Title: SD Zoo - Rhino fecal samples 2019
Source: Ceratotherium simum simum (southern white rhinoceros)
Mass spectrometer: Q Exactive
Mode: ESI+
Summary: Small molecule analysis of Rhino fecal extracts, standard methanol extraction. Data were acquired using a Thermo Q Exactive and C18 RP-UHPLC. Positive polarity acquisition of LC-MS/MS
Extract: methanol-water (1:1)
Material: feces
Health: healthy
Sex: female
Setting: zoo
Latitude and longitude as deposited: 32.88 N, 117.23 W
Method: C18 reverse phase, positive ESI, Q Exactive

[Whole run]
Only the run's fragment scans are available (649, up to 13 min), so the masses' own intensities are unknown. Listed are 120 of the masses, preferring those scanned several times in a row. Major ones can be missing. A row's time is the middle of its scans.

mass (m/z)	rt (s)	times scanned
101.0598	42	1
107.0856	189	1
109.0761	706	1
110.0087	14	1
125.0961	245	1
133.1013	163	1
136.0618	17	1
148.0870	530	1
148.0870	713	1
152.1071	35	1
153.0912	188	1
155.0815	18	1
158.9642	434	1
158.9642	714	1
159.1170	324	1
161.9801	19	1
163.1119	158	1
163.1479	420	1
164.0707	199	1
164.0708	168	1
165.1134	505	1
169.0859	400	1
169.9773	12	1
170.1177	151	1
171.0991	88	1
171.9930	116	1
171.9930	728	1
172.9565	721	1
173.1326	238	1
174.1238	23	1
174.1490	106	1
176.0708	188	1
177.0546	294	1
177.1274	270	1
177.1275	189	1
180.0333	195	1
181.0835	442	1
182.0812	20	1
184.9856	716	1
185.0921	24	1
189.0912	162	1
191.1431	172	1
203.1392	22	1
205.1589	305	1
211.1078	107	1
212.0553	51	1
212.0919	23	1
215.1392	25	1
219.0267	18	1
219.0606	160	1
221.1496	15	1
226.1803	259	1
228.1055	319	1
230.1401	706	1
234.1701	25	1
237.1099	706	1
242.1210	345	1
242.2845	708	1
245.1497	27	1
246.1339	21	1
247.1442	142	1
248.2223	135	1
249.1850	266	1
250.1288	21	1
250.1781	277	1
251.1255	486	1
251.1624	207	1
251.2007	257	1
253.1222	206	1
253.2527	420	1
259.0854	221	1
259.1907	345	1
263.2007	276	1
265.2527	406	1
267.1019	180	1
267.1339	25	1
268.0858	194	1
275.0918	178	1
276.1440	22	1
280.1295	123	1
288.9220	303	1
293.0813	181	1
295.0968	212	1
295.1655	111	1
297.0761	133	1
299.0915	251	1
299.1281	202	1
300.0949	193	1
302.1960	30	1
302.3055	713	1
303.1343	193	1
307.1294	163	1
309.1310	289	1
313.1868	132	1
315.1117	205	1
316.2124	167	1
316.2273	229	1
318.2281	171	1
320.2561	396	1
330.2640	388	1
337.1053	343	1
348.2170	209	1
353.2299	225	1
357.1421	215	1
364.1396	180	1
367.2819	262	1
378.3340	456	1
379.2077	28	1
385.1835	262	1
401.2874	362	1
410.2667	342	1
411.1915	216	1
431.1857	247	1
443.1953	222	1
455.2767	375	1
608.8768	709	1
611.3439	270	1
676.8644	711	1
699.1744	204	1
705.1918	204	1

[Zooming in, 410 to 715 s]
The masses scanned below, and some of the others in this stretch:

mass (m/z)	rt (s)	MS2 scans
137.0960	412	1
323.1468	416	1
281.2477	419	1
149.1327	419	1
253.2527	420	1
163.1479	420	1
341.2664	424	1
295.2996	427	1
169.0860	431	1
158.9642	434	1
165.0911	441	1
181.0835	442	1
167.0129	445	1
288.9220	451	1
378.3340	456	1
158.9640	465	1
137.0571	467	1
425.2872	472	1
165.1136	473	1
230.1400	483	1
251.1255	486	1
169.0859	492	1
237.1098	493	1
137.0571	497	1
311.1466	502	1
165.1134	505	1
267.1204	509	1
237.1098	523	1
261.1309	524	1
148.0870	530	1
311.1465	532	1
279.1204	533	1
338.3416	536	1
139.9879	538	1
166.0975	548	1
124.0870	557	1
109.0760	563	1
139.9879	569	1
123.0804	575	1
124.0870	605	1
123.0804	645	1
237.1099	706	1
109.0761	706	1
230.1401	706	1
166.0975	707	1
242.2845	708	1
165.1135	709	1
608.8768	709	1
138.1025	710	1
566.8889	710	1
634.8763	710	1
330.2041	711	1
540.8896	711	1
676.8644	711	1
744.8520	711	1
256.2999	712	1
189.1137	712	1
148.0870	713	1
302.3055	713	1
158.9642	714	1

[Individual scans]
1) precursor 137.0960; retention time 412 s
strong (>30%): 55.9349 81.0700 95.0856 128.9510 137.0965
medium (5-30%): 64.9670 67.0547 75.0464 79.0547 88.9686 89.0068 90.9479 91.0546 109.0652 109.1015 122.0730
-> Composition C9H13O+; not identified further. Confidence 1.00.
Annotated peaks:
  137.0965 = precursor
  122.0730 = C8H10O+•
  109.1015 = C8H13+ (CO lost)
  109.0652 = C7H9O+ (C2H4 lost)
  95.0856 = C7H11+ (C2H2O lost)
  91.0546 = C7H7+ (C2H6O lost)
  81.0700 = C6H9+ (C3H4O lost)
  79.0547 = C6H7+ (C3H6O lost)
  67.0547 = C5H7+ (C4H6O lost)

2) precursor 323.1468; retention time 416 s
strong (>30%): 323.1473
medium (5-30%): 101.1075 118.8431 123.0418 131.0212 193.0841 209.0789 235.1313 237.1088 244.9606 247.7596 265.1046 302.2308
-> Likely formula C15H24O6 ([M+Na]+, ion C15H24NaO6+). Confidence 0.94.
Annotated peaks:
  323.1473 = precursor
  265.1046 = C12H18NaO5+ (C3H6O lost)
  235.1313 = C12H20NaO3+ (C3H4O3 lost)
  209.0789 = C9H14NaO4+
  193.0841 = C9H14NaO3+
  123.0418 = C5H8NaO2+
Candidates for C15H24O6 [M+Na]+, with the chance of each:
  C=CCOC1C(C2COC(C)(C)O2)OC2OC(C)(C)OC21 6%
  C=CCC1(O)C(C2COC(C)(C)O2)OC2OC(C)(C)OC21 6%
  C=CC1(O)C2OC(C)(C)OC2OC1(C)C1COC(C)(C)O1 3%
  other 85%

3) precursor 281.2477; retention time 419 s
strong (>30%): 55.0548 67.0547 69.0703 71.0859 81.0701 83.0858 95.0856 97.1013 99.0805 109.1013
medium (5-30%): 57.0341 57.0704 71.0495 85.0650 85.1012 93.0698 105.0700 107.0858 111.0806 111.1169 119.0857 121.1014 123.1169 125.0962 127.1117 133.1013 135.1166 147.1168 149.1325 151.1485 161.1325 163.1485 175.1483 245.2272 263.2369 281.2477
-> Composition C18H33O2+; not identified further. Confidence 1.00. Likely class: Fatty Acyls.
Annotated peaks:
  281.2477 = precursor
  263.2369 = C18H31O+ (H2O lost)
  245.2272 = C18H29+ (2 H2O lost)
  163.1485 = C12H19+
  151.1485 = C11H19+
  149.1325 = C11H17+
  147.1168 = C11H15+
  135.1166 = C10H15+
  133.1013 = C10H13+
  127.1117 = C8H15O+
  125.0962 = C8H13O+
  123.1169 = C9H15+
  121.1014 = C9H13+
  119.0857 = C9H11+
  111.1169 = C8H15+
  111.0806 = C7H11O+
  109.1013 = C8H13+
  107.0858 = C8H11+
  105.0700 = C8H9+
  99.0805 = C6H11O+
  97.1013 = C7H13+
  95.0856 = C7H11+
  93.0698 = C7H9+
  85.1012 = C6H13+
  85.0650 = C5H9O+
  83.0858 = C6H11+
  81.0701 = C6H9+
  71.0859 = C5H11+
  71.0495 = C4H7O+
  69.0703 = C5H9+
  67.0547 = C5H7+
  57.0704 = C4H9+
  57.0341 = C3H5O+
  55.0548 = C4H7+

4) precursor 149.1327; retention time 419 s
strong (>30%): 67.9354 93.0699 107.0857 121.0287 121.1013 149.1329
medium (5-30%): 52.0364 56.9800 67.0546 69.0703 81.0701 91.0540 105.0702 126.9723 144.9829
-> Composition C11H17+; not identified further. Confidence 1.00.
Annotated peaks:
  149.1329 = precursor
  121.1013 = C9H13+ (C2H4 lost)
  107.0857 = C8H11+ (C3H6 lost)
  105.0702 = C8H9+ (C3H8 lost)
  93.0699 = C7H9+ (C4H8 lost)
  91.0540 = C7H7+ (C4H10 lost)
  81.0701 = C6H9+ (C5H8 lost)
  69.0703 = C5H9+ (C6H8 lost)
  67.0546 = C5H7+ (C6H10 lost)

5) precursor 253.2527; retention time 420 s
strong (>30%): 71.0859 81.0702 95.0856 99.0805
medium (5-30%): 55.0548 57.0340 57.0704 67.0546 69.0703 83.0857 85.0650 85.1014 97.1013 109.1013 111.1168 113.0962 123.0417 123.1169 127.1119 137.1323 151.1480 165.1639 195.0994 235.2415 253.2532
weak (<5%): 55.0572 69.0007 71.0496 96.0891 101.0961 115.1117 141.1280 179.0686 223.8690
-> Composition C17H33O+; not identified further. Confidence 1.00.
Annotated peaks:
  253.2532 = precursor
  235.2415 = C17H31+ (H2O lost)
  165.1639 = C12H21+ (C5H12O lost)
  151.1480 = C11H19+
  141.1280 = C9H17O+
  137.1323 = C10H17+
  127.1119 = C8H15O+
  123.1169 = C9H15+
  113.0962 = C7H13O+
  111.1168 = C8H15+
  109.1013 = C8H13+
  99.0805 = C6H11O+
  97.1013 = C7H13+
  95.0856 = C7H11+
  85.1014 = C6H13+
  85.0650 = C5H9O+
  83.0857 = C6H11+
  81.0702 = C6H9+
  71.0859 = C5H11+
  71.0496 = C4H7O+
  69.0703 = C5H9+
  67.0546 = C5H7+
  57.0704 = C4H9+
  57.0340 = C3H5O+
  55.0548 = C4H7+

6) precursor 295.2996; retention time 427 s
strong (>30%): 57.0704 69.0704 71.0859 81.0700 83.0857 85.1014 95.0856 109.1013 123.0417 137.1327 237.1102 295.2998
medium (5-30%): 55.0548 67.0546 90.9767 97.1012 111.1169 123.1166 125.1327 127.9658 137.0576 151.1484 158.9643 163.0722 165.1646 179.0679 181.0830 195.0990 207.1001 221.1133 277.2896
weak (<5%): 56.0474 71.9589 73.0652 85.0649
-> Composition C20H39O+; not identified further. Confidence 1.00.
Annotated peaks:
  295.2998 = precursor
  277.2896 = C20H37+ (H2O lost)
  165.1646 = C12H21+
  151.1484 = C11H19+
  137.1327 = C10H17+
  125.1327 = C9H17+
  123.1166 = C9H15+
  111.1169 = C8H15+
  109.1013 = C8H13+
  97.1012 = C7H13+
  95.0856 = C7H11+
  85.1014 = C6H13+
  83.0857 = C6H11+
  81.0700 = C6H9+
  73.0652 = C4H9O+
  71.0859 = C5H11+
  69.0704 = C5H9+
  67.0546 = C5H7+
  57.0704 = C4H9+
  55.0548 = C4H7+

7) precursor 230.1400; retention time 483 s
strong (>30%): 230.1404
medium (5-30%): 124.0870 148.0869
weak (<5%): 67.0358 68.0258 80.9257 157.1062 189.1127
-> Composition C12H16N5+; not identified further. Confidence 1.00.
Annotated peaks:
  230.1404 = precursor
  189.1127 = C10H13N4+ (C2H3N lost)
  148.0869 = C8H10N3+ (C4H6N2 lost)
  124.0870 = C6H10N3+

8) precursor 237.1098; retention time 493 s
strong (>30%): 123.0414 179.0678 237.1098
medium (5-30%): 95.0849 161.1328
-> Composition C11H18NaO4+; not identified further. Confidence 0.96.
Annotated peaks:
  237.1098 = precursor
  179.0678 = C8H12NaO3+ (C3H6O lost)
  123.0414 = C5H8NaO2+
  95.0849 = C7H11+
Candidates for C11H18O4 [M+Na]+, with the chance of each:
  (2,2-dimethyl-1,3-dioxolan-4-yl)methyl 3-methylbut-3-enoate, C=C(C)CC(=O)OCC1COC(C)(C)O1 7%
  diethyl 2-[(E)-but-2-en-2-yl]propanedioate, CC=C(C)C(C(=O)OCC)C(=O)OCC 4%
  CC=C(C)C(=O)OCC1COC(C)(C)O1 3%
  other 86%

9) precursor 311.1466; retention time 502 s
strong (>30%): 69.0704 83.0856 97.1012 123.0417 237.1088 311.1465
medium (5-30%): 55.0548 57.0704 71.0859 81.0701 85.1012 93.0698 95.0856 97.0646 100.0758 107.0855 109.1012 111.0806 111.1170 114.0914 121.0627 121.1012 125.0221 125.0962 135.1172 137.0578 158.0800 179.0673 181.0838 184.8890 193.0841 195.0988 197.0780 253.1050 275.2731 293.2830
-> Likely formula C14H24O6 ([M+Na]+, ion C14H24NaO6+). Confidence 0.94.
Annotated peaks:
  311.1465 = precursor
  253.1050 = C11H18NaO5+ (C3H6O lost)
  197.0780 = C8H14NaO4+
  195.0988 = C9H16NaO3+
  193.0841 = C9H14NaO3+
  181.0838 = C8H14NaO3+
  179.0673 = C8H12NaO3+
  137.0578 = C6H10NaO2+
  135.1172 = C10H15+
  125.0962 = C8H13O+
  123.0417 = C5H8NaO2+
  121.1012 = C9H13+
  121.0627 = C6H10NaO+
  111.1170 = C8H15+
  111.0806 = C7H11O+
  109.1012 = C8H13+
  107.0855 = C8H11+
  97.1012 = C7H13+
  97.0646 = C6H9O+
  95.0856 = C7H11+
  93.0698 = C7H9+
  85.1012 = C6H13+
  83.0856 = C6H11+
  81.0701 = C6H9+
  71.0859 = C5H11+
  69.0704 = C5H9+
  57.0704 = C4H9+
  55.0548 = C4H7+

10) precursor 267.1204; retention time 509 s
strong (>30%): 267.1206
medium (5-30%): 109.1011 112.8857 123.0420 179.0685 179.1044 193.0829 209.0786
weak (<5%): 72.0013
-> Composition C12H20NaO5+; not identified further. Confidence 0.92.
Annotated peaks:
  267.1206 = precursor
  209.0786 = C9H14NaO4+ (C3H6O lost)
  193.0829 = C9H14NaO3+ (C3H6O2 lost)
  179.1044 = C9H16NaO2+ (C3H4O3 lost)
  179.0685 = C8H12NaO3+ (C4H8O2 lost)
  123.0420 = C5H8NaO2+
  109.1011 = C8H13+

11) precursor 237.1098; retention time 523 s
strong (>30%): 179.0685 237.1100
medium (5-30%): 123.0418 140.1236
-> Composition C11H18NaO4+; not identified further. Confidence 0.94.
Annotated peaks:
  237.1100 = precursor
  179.0685 = C8H12NaO3+ (C3H6O lost)
  123.0418 = C5H8NaO2+

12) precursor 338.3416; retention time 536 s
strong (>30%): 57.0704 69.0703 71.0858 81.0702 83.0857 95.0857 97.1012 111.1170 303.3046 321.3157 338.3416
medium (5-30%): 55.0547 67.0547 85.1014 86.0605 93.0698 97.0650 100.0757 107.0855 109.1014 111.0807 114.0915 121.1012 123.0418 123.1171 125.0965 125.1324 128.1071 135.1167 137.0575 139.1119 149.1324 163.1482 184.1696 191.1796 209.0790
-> C22H43NO, seen as [M+H]+: FA 22:1 amide.
Annotated peaks:
  338.3416 = precursor
  321.3157 = C22H41O+ (NH3 lost)
  303.3046 = C22H39+ (H2O + NH3 lost)
  184.1696 = C11H22NO+
  163.1482 = C12H19+
  149.1324 = C11H17+
  139.1119 = C9H15O+
  135.1167 = C10H15+
  128.1071 = C7H14NO+
  125.1324 = C9H17+
  125.0965 = C8H13O+
  123.1171 = C9H15+
  121.1012 = C9H13+
  114.0915 = C6H12NO+
  111.1170 = C8H15+
  111.0807 = C7H11O+
  109.1014 = C8H13+
  107.0855 = C8H11+
  100.0757 = C5H10NO+
  97.1012 = C7H13+
  97.0650 = C6H9O+
  95.0857 = C7H11+
  93.0698 = C7H9+
  86.0605 = C4H8NO+
  85.1014 = C6H13+
  83.0857 = C6H11+
  81.0702 = C6H9+
  71.0858 = C5H11+
  69.0703 = C5H9+
  67.0547 = C5H7+
  57.0704 = C4H9+
  55.0547 = C4H7+

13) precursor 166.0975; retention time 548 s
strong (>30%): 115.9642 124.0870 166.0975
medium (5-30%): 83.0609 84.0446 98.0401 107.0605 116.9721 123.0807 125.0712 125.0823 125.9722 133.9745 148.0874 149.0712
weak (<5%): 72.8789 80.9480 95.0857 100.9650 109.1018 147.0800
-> Likely formula C8H11N3O ([M+H]+, ion C8H12N3O+). Confidence 0.93.
Annotated peaks:
  166.0975 = precursor
  149.0712 = C8H9N2O+ (NH3 lost)
  148.0874 = C8H10N3+ (H2O lost)
  125.0712 = C6H9N2O+ (C2H3N lost)
  124.0870 = C6H10N3+ (C2H2O lost)
  107.0605 = C6H7N2+ (C2H5NO lost)
  95.0857 = C7H11+ (CHN3O lost)
  84.0446 = C4H6NO+ (C4H6N2 lost)
  83.0609 = C4H7N2+ (C4H5NO lost)

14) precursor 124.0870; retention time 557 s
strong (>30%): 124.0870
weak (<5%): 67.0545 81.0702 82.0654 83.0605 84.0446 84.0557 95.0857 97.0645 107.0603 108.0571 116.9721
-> Composition C6H10N3+; not identified further. Confidence 1.00. Likely class: Diazines.
Annotated peaks:
  124.0870 = precursor
  107.0603 = C6H7N2+ (NH3 lost)
  84.0557 = C3H6N3+ (C3H4 lost)
  83.0605 = C4H7N2+ (C2H3N lost)
  82.0654 = C5H8N+ (CH2N2 lost)
  67.0545 = C5H7+ (CH3N3 lost)

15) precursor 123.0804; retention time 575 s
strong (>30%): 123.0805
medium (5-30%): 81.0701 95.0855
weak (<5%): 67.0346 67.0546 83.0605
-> Likely formula C8H10O ([M+H]+, ion C8H11O+). Confidence 0.96.
Annotated peaks:
  123.0805 = precursor
  95.0855 = C7H11+ (CO lost)
  81.0701 = C6H9+ (C2H2O lost)
  67.0546 = C5H7+ (C3H4O lost)
Candidates for C8H10O [M+H]+, with the chance of each:
  2-Phenylethanol, OCCc1ccccc1 17%
  4-Ethylphenol, CCc1ccc(O)cc1 6%
  2,6-Xylenol, Cc1cccc(C)c1O 5%
  2-Methylbenzyl alcohol, Cc1ccccc1CO 4%
  3,4-Xylenol, Cc1ccc(O)cc1C 3%
  other 65%

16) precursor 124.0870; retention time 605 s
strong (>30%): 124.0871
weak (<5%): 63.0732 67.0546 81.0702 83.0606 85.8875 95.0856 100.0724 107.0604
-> Composition C6H10N3+; not identified further. Confidence 1.00.
Annotated peaks:
  124.0871 = precursor
  107.0604 = C6H7N2+ (NH3 lost)
  83.0606 = C4H7N2+ (C2H3N lost)
  67.0546 = C5H7+ (CH3N3 lost)

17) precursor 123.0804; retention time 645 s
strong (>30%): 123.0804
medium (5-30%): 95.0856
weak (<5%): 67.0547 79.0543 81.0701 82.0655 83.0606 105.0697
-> Likely formula C8H10O ([M+H]+, ion C8H11O+). Confidence 0.98.
Annotated peaks:
  123.0804 = precursor
  105.0697 = C8H9+ (H2O lost)
  95.0856 = C7H11+ (CO lost)
  81.0701 = C6H9+ (C2H2O lost)
  79.0543 = C6H7+ (C2H4O lost)
  67.0547 = C5H7+ (C3H4O lost)
Candidates for C8H10O [M+H]+, with the chance of each:
  3,4-Xylenol, Cc1ccc(O)cc1C 8%
  2,6-Xylenol, Cc1cccc(C)c1O 6%
  4-Ethylphenol, CCc1ccc(O)cc1 5%
  2,4-dimethylphenol, Cc1ccc(O)c(C)c1 4%
  2,3-dimethylphenol, Cc1cccc(O)c1C 4%
  other 73%

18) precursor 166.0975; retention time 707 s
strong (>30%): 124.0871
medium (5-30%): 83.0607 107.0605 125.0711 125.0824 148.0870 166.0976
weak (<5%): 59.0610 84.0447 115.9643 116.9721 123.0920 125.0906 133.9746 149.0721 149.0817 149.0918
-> Composition C8H12N3O+; not identified further. Confidence 0.99.
Annotated peaks:
  166.0976 = precursor
  148.0870 = C8H10N3+ (H2O lost)
  125.0711 = C6H9N2O+ (C2H3N lost)
  124.0871 = C6H10N3+ (C2H2O lost)
  107.0605 = C6H7N2+ (C2H5NO lost)
  83.0607 = C4H7N2+ (C4H5NO lost)

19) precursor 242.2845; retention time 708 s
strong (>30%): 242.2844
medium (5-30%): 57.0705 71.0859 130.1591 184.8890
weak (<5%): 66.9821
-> Composition C16H36N+; not identified further. Confidence 1.00. Likely class: Organonitrogen compounds.
Annotated peaks:
  242.2844 = precursor
  130.1591 = C8H20N+
  71.0859 = C5H11+
  57.0705 = C4H9+

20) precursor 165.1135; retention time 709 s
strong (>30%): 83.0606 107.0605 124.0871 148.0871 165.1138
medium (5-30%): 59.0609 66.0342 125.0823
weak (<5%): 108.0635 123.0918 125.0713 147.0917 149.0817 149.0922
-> Composition C8H13N4+; not identified further. Confidence 1.00.
Annotated peaks:
  165.1138 = precursor
  148.0871 = C8H10N3+ (NH3 lost)
  125.0823 = C5H9N4+ (C3H4 lost)
  124.0871 = C6H10N3+ (C2H3N lost)
  107.0605 = C6H7N2+ (C2H6N2 lost)
  83.0606 = C4H7N2+ (C4H6N2 lost)
  66.0342 = C4H4N+ (C4H9N3 lost)
  59.0609 = C2H7N2+

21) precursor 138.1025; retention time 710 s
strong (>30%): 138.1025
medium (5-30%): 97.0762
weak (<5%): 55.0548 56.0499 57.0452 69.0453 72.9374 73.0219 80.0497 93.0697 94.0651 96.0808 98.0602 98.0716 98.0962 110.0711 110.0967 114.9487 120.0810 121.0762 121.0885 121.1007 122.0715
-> Composition C7H12N3+; not identified further. Confidence 1.00.
Annotated peaks:
  138.1025 = precursor
  122.0715 = C6H8N3+ (CH4 lost)
  121.0762 = C7H9N2+ (NH3 lost)
  110.0711 = C5H8N3+ (C2H4 lost)
  98.0962 = C6H12N+ (CN2 lost)
  98.0716 = C4H8N3+ (C3H4 lost)
  97.0762 = C5H9N2+ (C2H3N lost)
  96.0808 = C6H10N+ (CH2N2 lost)
  94.0651 = C6H8N+ (CH4N2 lost)
  80.0497 = C5H6N+ (C2H6N2 lost)
  69.0453 = C3H5N2+ (C4H7N lost)
  57.0452 = C2H5N2+ (C5H7N lost)
  56.0499 = C3H6N+ (C4H6N2 lost)
  55.0548 = C4H7+ (C3H5N3 lost)

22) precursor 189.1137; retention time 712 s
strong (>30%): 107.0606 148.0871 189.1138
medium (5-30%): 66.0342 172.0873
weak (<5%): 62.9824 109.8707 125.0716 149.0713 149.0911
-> Composition C10H13N4+; not identified further. Confidence 0.99.
Annotated peaks:
  189.1138 = precursor
  172.0873 = C10H10N3+ (NH3 lost)
  148.0871 = C8H10N3+ (C2H3N lost)
  107.0606 = C6H7N2+ (C4H6N2 lost)
  66.0342 = C4H4N+

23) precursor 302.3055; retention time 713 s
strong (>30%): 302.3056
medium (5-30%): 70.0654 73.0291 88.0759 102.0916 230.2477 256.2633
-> Composition C18H40NO2+; not identified further. Confidence 1.00.
Annotated peaks:
  302.3056 = precursor
  256.2633 = C16H34NO+ (C2H6O lost)
  230.2477 = C14H32NO+ (C4H8O lost)
  73.0291 = C3H5O2+

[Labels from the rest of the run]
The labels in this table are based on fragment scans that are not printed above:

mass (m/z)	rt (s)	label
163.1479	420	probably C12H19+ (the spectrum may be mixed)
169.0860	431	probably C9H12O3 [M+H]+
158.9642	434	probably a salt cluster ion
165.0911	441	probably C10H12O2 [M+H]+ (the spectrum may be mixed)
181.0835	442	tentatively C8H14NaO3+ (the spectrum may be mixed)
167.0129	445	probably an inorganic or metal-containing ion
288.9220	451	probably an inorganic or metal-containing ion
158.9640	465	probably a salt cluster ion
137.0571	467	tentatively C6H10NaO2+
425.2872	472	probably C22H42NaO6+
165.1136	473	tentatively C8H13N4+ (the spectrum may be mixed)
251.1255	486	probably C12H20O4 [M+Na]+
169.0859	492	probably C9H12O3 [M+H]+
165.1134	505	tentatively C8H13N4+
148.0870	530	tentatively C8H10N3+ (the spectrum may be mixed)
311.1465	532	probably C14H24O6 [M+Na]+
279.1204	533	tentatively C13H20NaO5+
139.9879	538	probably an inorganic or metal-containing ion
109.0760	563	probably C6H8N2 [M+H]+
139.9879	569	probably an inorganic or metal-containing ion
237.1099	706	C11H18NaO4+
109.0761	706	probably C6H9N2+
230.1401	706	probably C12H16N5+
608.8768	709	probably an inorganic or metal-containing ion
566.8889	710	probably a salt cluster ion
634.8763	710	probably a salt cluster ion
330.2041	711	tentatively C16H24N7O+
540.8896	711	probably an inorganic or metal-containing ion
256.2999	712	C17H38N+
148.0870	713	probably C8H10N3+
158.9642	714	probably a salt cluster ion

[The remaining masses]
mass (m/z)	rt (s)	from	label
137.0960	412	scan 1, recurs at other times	C9H13O+ (perhaps background, or a peak's tail)
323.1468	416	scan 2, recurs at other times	probably C15H24O6 [M+Na]+ (perhaps background, or a peak's tail)
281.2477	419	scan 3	C18H33O2+
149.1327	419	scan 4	C11H17+
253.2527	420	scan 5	C17H33O+
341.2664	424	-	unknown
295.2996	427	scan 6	C20H39O+
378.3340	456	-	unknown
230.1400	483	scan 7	C12H16N5+
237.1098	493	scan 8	C11H18NaO4+
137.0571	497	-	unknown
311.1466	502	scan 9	probably C14H24O6 [M+Na]+
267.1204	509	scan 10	C12H20NaO5+
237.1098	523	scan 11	C11H18NaO4+
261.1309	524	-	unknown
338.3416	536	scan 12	putatively FA 22:1 amide, C22H43NO [M+H]+, usually a lab contaminant
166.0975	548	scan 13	probably C8H11N3O [M+H]+
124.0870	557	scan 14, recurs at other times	C6H10N3+ (perhaps background, or a peak's tail)
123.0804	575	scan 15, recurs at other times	probably C8H10O [M+H]+ (perhaps background, or a peak's tail)
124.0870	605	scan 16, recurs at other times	C6H10N3+ (perhaps background, or a peak's tail)
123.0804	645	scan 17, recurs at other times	probably C8H10O [M+H]+ (perhaps background, or a peak's tail)
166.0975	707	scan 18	C8H12N3O+
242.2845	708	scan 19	C16H36N+
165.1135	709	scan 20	C8H13N4+
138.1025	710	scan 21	C7H12N3+
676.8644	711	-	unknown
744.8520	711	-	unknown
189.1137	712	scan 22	C10H13N4+
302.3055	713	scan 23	C18H40NO2+